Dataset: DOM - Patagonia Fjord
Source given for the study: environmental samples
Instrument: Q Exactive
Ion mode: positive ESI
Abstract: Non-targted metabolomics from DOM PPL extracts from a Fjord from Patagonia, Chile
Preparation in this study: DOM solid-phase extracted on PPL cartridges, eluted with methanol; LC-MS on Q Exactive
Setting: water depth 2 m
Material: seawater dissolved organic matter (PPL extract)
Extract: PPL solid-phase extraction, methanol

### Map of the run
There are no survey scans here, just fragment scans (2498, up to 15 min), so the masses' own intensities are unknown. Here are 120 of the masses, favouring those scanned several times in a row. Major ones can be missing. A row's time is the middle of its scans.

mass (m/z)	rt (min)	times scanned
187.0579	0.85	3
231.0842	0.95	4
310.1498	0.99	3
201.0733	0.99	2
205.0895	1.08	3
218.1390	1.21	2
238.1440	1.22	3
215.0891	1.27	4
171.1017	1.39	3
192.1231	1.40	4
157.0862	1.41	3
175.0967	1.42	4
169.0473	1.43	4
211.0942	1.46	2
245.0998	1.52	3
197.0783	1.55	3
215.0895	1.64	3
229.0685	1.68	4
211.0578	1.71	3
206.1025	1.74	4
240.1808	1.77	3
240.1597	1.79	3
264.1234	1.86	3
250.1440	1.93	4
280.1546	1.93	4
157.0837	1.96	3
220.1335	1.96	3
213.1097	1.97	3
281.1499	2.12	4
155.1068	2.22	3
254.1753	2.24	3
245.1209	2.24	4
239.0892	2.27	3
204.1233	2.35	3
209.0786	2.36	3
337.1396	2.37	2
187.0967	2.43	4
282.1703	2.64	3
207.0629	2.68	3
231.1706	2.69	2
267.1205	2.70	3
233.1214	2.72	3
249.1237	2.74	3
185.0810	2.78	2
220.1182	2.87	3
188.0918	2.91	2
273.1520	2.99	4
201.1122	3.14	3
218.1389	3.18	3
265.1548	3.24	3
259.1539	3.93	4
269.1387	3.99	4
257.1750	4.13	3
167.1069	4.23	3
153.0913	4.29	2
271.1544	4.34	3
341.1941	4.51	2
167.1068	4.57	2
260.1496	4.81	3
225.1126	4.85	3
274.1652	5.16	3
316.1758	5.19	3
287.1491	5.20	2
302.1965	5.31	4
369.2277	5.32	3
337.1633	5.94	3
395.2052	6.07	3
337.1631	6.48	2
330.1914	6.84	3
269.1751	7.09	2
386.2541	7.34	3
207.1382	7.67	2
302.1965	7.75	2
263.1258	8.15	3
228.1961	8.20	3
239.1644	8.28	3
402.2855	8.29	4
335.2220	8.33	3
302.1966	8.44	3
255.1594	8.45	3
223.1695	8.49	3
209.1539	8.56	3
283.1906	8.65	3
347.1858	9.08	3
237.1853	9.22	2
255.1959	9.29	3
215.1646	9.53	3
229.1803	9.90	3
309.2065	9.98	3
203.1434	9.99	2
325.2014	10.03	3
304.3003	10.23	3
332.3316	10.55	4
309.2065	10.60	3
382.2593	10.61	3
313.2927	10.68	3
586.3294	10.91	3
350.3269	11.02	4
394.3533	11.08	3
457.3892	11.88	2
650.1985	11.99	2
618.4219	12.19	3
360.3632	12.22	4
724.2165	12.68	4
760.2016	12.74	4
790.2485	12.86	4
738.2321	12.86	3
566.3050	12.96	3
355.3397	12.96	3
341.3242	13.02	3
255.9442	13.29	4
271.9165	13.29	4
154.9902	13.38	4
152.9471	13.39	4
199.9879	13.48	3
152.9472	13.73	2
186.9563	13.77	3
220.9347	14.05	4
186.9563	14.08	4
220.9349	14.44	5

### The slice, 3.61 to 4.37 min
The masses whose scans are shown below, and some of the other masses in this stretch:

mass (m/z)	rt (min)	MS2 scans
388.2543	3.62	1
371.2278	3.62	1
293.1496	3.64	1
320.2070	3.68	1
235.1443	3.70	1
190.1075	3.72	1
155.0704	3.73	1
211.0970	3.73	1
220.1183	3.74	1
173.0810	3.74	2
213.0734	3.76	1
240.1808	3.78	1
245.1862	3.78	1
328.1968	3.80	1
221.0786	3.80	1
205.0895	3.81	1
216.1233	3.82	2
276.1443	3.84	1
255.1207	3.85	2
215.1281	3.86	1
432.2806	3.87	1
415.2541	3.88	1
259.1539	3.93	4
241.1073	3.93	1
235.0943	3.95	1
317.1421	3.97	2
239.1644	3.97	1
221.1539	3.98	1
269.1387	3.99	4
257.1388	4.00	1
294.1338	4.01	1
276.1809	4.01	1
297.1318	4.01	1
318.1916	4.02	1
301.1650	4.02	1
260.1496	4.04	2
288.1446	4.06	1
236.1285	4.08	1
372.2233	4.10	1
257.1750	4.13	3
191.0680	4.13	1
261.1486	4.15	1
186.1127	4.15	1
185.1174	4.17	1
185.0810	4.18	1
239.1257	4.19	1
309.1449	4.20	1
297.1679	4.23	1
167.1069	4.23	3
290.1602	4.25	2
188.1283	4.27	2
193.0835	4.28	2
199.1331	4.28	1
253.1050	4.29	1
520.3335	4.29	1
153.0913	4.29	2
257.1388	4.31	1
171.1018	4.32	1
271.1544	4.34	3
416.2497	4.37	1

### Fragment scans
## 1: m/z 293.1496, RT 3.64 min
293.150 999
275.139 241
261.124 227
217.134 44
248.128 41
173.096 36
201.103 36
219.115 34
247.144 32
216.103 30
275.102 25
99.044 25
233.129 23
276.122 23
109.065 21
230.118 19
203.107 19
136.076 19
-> Assigned product ions: 275.139 C15H19N2O3+, 261.124 C14H17N2O3+. Ion formula C15H21N2O4+; adduct and structure open.
Structure candidates for C15H20N2O4 [M+H]+, most likely first:
Bripiodionen, CC(C)C1OC(=C2C(=O)C(CC(N)=O)N=C2O)C=CC1C 0.06
Epiderstatin, CC1CC(C)C(O)=NC1=CC(=O)CC1CC(=O)N=C(O)C1 0.05
other 0.89

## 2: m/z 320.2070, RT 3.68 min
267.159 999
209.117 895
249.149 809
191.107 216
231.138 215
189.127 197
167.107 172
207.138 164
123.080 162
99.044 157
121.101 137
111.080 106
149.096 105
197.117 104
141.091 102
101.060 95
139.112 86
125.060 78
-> Assigned product ions: 267.159 C15H23O4+, 249.149 C15H21O3+, 209.117 C12H17O3+. Ion C15H30NO6+, likely [M+NH4]+ of C15H26O6; structure open.

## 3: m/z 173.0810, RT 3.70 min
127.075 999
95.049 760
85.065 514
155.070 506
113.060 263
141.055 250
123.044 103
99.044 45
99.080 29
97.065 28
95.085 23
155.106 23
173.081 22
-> Ion formula C8H13O4+; adduct and structure open.

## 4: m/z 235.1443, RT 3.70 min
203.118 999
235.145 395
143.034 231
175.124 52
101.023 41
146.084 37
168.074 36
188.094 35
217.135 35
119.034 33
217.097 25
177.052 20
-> Precursor loses CH4O to 203.118. Tentative composition C13H19N2O2+.

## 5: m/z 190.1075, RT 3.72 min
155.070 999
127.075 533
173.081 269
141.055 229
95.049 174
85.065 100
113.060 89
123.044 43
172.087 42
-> Ion C8H16NO4+, likely [M+NH4]+ of C8H12O4; structure open.
Structure candidates for C8H12O4 [M+NH4]+, most likely first:
methyl 5,5-dimethyl-2-oxooxolane-3-carboxylate, COC(=O)C1CC(C)(C)OC1=O 0.13
methyl (2R,3R)-2,3-dimethyl-5-oxooxolane-2-carboxylate, COC(=O)C1(C)OC(=O)CC1C 0.03
other 0.84

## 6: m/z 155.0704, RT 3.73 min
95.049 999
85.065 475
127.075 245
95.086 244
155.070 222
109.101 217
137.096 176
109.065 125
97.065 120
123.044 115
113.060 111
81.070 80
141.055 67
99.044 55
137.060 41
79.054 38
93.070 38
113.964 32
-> Appears at about the same time as scan 5, and the two masses fit one molecule, C8H12O4, as [M+NH4]+ there and [M+H-H2O]+ here. So this ion is probably C8H11O3+.

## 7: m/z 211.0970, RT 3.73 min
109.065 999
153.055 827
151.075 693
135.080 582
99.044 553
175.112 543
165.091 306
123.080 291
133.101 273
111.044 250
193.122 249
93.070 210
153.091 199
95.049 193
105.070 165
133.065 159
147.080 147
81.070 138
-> Ion formula C11H15O4+; adduct and structure open.

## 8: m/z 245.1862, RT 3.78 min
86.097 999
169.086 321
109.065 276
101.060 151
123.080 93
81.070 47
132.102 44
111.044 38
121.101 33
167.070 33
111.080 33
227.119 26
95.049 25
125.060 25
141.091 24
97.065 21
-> Fragment formulas: 109.065 C7H9O+, 101.060 C5H9O2+, 86.097 C5H12N+. Tentatively Leucylleucine, CC(C)CC(N)C(=O)NC(CC(C)C)C(=O)O or a related isomer (C12H24N2O3, [M+H]+). Class: Carboxylic acids and derivatives.

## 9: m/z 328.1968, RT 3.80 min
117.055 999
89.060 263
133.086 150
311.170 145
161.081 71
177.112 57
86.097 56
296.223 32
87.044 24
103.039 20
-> Ion formula C13H30NO8+; adduct and structure open. Class: Carboxylic acids and derivatives.

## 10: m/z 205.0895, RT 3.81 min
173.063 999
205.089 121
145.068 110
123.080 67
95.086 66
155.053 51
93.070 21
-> Ion formula C9H17O3S+; adduct and structure open.

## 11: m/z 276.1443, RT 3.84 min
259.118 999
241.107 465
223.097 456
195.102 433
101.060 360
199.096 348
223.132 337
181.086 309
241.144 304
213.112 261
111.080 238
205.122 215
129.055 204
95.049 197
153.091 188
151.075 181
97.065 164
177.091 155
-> Fragments: 259.118 C12H19O6+, 241.107 C12H17O5+, 223.097 C12H15O4+. Ion formula C12H22NO6+; adduct and structure open.

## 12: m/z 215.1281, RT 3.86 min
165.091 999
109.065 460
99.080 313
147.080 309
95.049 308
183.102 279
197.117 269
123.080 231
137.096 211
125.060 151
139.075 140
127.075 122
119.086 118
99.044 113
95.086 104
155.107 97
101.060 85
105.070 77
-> Ion formula C11H19O4+; adduct and structure open.

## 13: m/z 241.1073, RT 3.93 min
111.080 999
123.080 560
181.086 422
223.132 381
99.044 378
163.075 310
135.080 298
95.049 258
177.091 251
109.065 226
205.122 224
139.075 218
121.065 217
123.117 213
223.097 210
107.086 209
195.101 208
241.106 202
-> Ion C12H17O5+, likely [M+H]+ of C12H16O5; structure open.

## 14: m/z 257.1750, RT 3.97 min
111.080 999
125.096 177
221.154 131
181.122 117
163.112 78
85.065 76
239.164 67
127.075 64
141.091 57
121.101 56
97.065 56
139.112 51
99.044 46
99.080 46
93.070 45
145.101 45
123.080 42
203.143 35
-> Assigned product ions: 125.096 C8H13O+, 111.080 C7H11O+. Ion formula C14H25O4+; adduct and structure open.

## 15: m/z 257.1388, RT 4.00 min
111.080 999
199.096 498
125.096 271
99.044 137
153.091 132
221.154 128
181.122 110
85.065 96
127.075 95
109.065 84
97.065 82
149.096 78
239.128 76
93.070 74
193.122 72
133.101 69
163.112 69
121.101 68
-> Ion formula C13H21O5+; adduct and structure open. This ion alone may not settle the call.

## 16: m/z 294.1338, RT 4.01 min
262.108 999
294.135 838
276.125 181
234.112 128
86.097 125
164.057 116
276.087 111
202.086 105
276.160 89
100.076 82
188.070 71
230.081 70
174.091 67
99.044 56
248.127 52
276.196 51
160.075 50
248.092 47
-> Precursor loses CH4O to 262.108, C2H4O2 to 234.112. Peaks explained: 262.108 C14H16NO4+, 234.112 C13H16NO3+, 202.086 C12H12NO2+, 188.070 C11H10NO2+, 100.076 C5H10NO+, 86.097 C5H12N+. Ion C15H20NO5+, likely [M+H]+ of C15H19NO5; structure open.

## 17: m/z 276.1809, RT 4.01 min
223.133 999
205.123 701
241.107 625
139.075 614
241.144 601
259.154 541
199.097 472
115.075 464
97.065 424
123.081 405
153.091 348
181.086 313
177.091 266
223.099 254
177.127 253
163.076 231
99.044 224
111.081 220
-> Fragments: 241.144 C13H21O4+, 223.133 C13H19O3+, 205.123 C13H17O2+, 139.075 C8H11O2+. Ion C13H26NO5+, likely [M+NH4]+ of C13H22O5; structure open.

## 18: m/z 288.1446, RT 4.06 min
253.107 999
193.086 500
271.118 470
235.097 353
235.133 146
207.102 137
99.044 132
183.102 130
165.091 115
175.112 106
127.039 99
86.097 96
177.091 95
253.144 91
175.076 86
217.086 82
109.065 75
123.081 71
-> Ion formula C13H22NO6+; adduct and structure open.

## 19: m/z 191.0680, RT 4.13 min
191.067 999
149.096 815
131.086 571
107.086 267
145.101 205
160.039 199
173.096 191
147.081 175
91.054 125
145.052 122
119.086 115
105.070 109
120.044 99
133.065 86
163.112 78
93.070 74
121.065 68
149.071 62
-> Tentative composition C9H12NaO3+. This ion alone may not settle the call.

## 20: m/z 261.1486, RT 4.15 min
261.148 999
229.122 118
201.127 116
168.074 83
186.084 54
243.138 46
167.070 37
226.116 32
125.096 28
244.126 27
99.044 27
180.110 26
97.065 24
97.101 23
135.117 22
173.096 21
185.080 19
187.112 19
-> Ion formula C16H21O3+; adduct and structure open.

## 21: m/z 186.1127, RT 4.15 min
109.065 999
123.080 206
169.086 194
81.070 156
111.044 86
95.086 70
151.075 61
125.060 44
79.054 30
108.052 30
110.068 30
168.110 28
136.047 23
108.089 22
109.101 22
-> Fragment formulas: 169.086 C9H13O3+, 111.044 C6H7O2+, 109.065 C7H9O+, 81.070 C6H9+. Ion formula C9H16NO3+; adduct and structure open.

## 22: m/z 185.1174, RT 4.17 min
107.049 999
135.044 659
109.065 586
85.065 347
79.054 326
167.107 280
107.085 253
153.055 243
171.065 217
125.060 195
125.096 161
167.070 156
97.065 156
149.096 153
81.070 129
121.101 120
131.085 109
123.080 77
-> Precursor loses H2O to 167.107, 3 H2O to 131.085, C2H4O2 to 125.096. Ion C10H17O3+, likely [M+H]+ of C10H16O3; structure open.

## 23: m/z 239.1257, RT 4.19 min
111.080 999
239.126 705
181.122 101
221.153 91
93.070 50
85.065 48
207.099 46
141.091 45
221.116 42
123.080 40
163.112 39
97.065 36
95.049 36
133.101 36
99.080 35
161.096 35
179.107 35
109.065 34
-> Tentative composition C11H20NaO4+. This ion alone may not settle the call.

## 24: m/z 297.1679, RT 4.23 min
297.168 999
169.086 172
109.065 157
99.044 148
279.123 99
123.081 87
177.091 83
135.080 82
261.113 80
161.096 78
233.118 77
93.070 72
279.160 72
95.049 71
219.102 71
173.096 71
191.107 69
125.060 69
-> Tentative composition C14H26NaO5+. This spectrum alone may not be enough to confirm it.

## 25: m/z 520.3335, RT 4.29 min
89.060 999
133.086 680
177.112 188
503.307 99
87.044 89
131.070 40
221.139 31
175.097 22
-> C22H46O12, seen as [M+NH4]+. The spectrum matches undecaethylene glycol, OCCOCCOCCOCCOCCOCCOCCOCCOCCOCCOCCO (MSI level 2). Compound class: Organic oxygen compounds / Organooxygen compounds.

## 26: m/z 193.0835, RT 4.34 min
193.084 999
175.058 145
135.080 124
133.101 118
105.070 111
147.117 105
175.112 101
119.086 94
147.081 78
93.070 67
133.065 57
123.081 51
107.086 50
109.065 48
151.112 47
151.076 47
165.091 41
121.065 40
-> Tentative composition C9H14NaO3+. This scan alone may not settle the call.

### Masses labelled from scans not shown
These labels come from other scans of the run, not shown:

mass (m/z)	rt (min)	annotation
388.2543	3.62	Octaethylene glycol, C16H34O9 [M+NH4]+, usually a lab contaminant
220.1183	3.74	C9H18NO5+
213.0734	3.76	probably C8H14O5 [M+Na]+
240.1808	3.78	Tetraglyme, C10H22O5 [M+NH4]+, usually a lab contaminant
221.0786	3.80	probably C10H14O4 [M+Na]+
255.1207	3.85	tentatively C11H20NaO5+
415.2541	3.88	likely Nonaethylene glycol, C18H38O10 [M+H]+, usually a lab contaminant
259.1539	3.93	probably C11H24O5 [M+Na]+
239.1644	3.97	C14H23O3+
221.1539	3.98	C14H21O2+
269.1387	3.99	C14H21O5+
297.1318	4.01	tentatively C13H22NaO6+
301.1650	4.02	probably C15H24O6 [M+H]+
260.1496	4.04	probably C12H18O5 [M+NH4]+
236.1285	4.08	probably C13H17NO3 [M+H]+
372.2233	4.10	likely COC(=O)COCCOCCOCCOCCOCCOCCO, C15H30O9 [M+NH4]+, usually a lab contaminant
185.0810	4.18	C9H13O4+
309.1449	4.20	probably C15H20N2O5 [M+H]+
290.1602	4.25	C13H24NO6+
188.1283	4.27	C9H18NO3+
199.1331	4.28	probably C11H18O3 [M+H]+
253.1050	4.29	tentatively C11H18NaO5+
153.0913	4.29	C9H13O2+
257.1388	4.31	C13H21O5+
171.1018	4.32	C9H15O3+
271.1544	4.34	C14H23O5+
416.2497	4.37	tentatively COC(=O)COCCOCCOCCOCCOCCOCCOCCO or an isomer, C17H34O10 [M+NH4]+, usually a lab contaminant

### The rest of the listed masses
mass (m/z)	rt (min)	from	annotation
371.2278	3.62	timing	probably [M+H]+ of the molecule that gives 388.2543 (Octaethylene glycol), usually a lab contaminant
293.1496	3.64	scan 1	C15H21N2O4+
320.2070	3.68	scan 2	probably C15H26O6 [M+NH4]+
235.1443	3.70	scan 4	tentatively C13H19N2O2+
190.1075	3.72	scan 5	probably C8H12O4 [M+NH4]+
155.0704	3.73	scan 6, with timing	probably [M+H-H2O]+ of the molecule that gives 190.1075 (C8H12O4)
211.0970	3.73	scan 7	C11H15O4+
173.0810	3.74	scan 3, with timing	probably [M+H]+ of the molecule that gives 190.1075 (C8H12O4)
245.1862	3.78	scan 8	tentatively Leucylleucine or an isomer, C12H24N2O3 [M+H]+
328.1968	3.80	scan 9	C13H30NO8+, in a PEG-type series, so probably a contaminant
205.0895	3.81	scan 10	C9H17O3S+
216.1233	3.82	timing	probably [M+NH4]+ of the molecule that gives 221.0786 (C10H14O4)
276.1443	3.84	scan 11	C12H22NO6+
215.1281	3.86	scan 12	C11H19O4+
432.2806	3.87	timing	probably [M+NH4]+ of the molecule that gives 415.2541 (likely Nonaethylene glycol), usually a lab contaminant
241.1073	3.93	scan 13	probably C12H16O5 [M+H]+
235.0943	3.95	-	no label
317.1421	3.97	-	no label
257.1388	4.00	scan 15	probably C13H21O5+
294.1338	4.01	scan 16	probably C15H19NO5 [M+H]+
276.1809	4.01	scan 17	probably C13H22O5 [M+NH4]+
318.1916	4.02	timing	probably [M+NH4]+ of the molecule that gives 301.1650 (C15H24O6)
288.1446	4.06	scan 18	C13H22NO6+
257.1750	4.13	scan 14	C14H25O4+
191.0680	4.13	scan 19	tentatively C9H12NaO3+
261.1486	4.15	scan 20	C16H21O3+
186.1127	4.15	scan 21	C9H16NO3+
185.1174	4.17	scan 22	probably C10H16O3 [M+H]+
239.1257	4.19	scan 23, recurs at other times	tentatively C11H20NaO4+ (perhaps background, or a peak's tail)
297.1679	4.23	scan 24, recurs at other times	tentatively C14H26NaO5+ (perhaps background, or a peak's tail)
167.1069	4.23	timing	probably [M+H-H2O]+ of the molecule that gives 185.1174 (C10H16O3)
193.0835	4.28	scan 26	tentatively C9H14NaO3+
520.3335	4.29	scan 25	putatively undecaethylene glycol, C22H46O12 [M+NH4]+, usually a lab contaminant

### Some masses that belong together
- At 3.62 min, 2 masses probably come from one molecule, Octaethylene glycol (C16H34O9), usually a lab contaminant: 388.2543 [M+NH4]+ and 371.2278 [M+H]+.
- At 3.72 min, 3 masses probably come from one molecule, C8H12O4: 190.1075 [M+NH4]+, 173.0810 [M+H]+ and 155.0704 [M+H-H2O]+.
- At 3.80 min, 2 masses probably come from one molecule, C10H14O4: 221.0786 [M+Na]+ and 216.1233 [M+NH4]+.
- At 3.88 min, 2 masses probably come from one molecule, likely Nonaethylene glycol (C18H38O10), usually a lab contaminant: 415.2541 [M+H]+ and 432.2806 [M+NH4]+.
- At 4.02 min, 2 masses probably come from one molecule, C15H24O6: 301.1650 [M+H]+ and 318.1916 [M+NH4]+.
- At 4.17 min, 2 masses probably come from one molecule, C10H16O3: 185.1174 [M+H]+ and 167.1069 [M+H-H2O]+.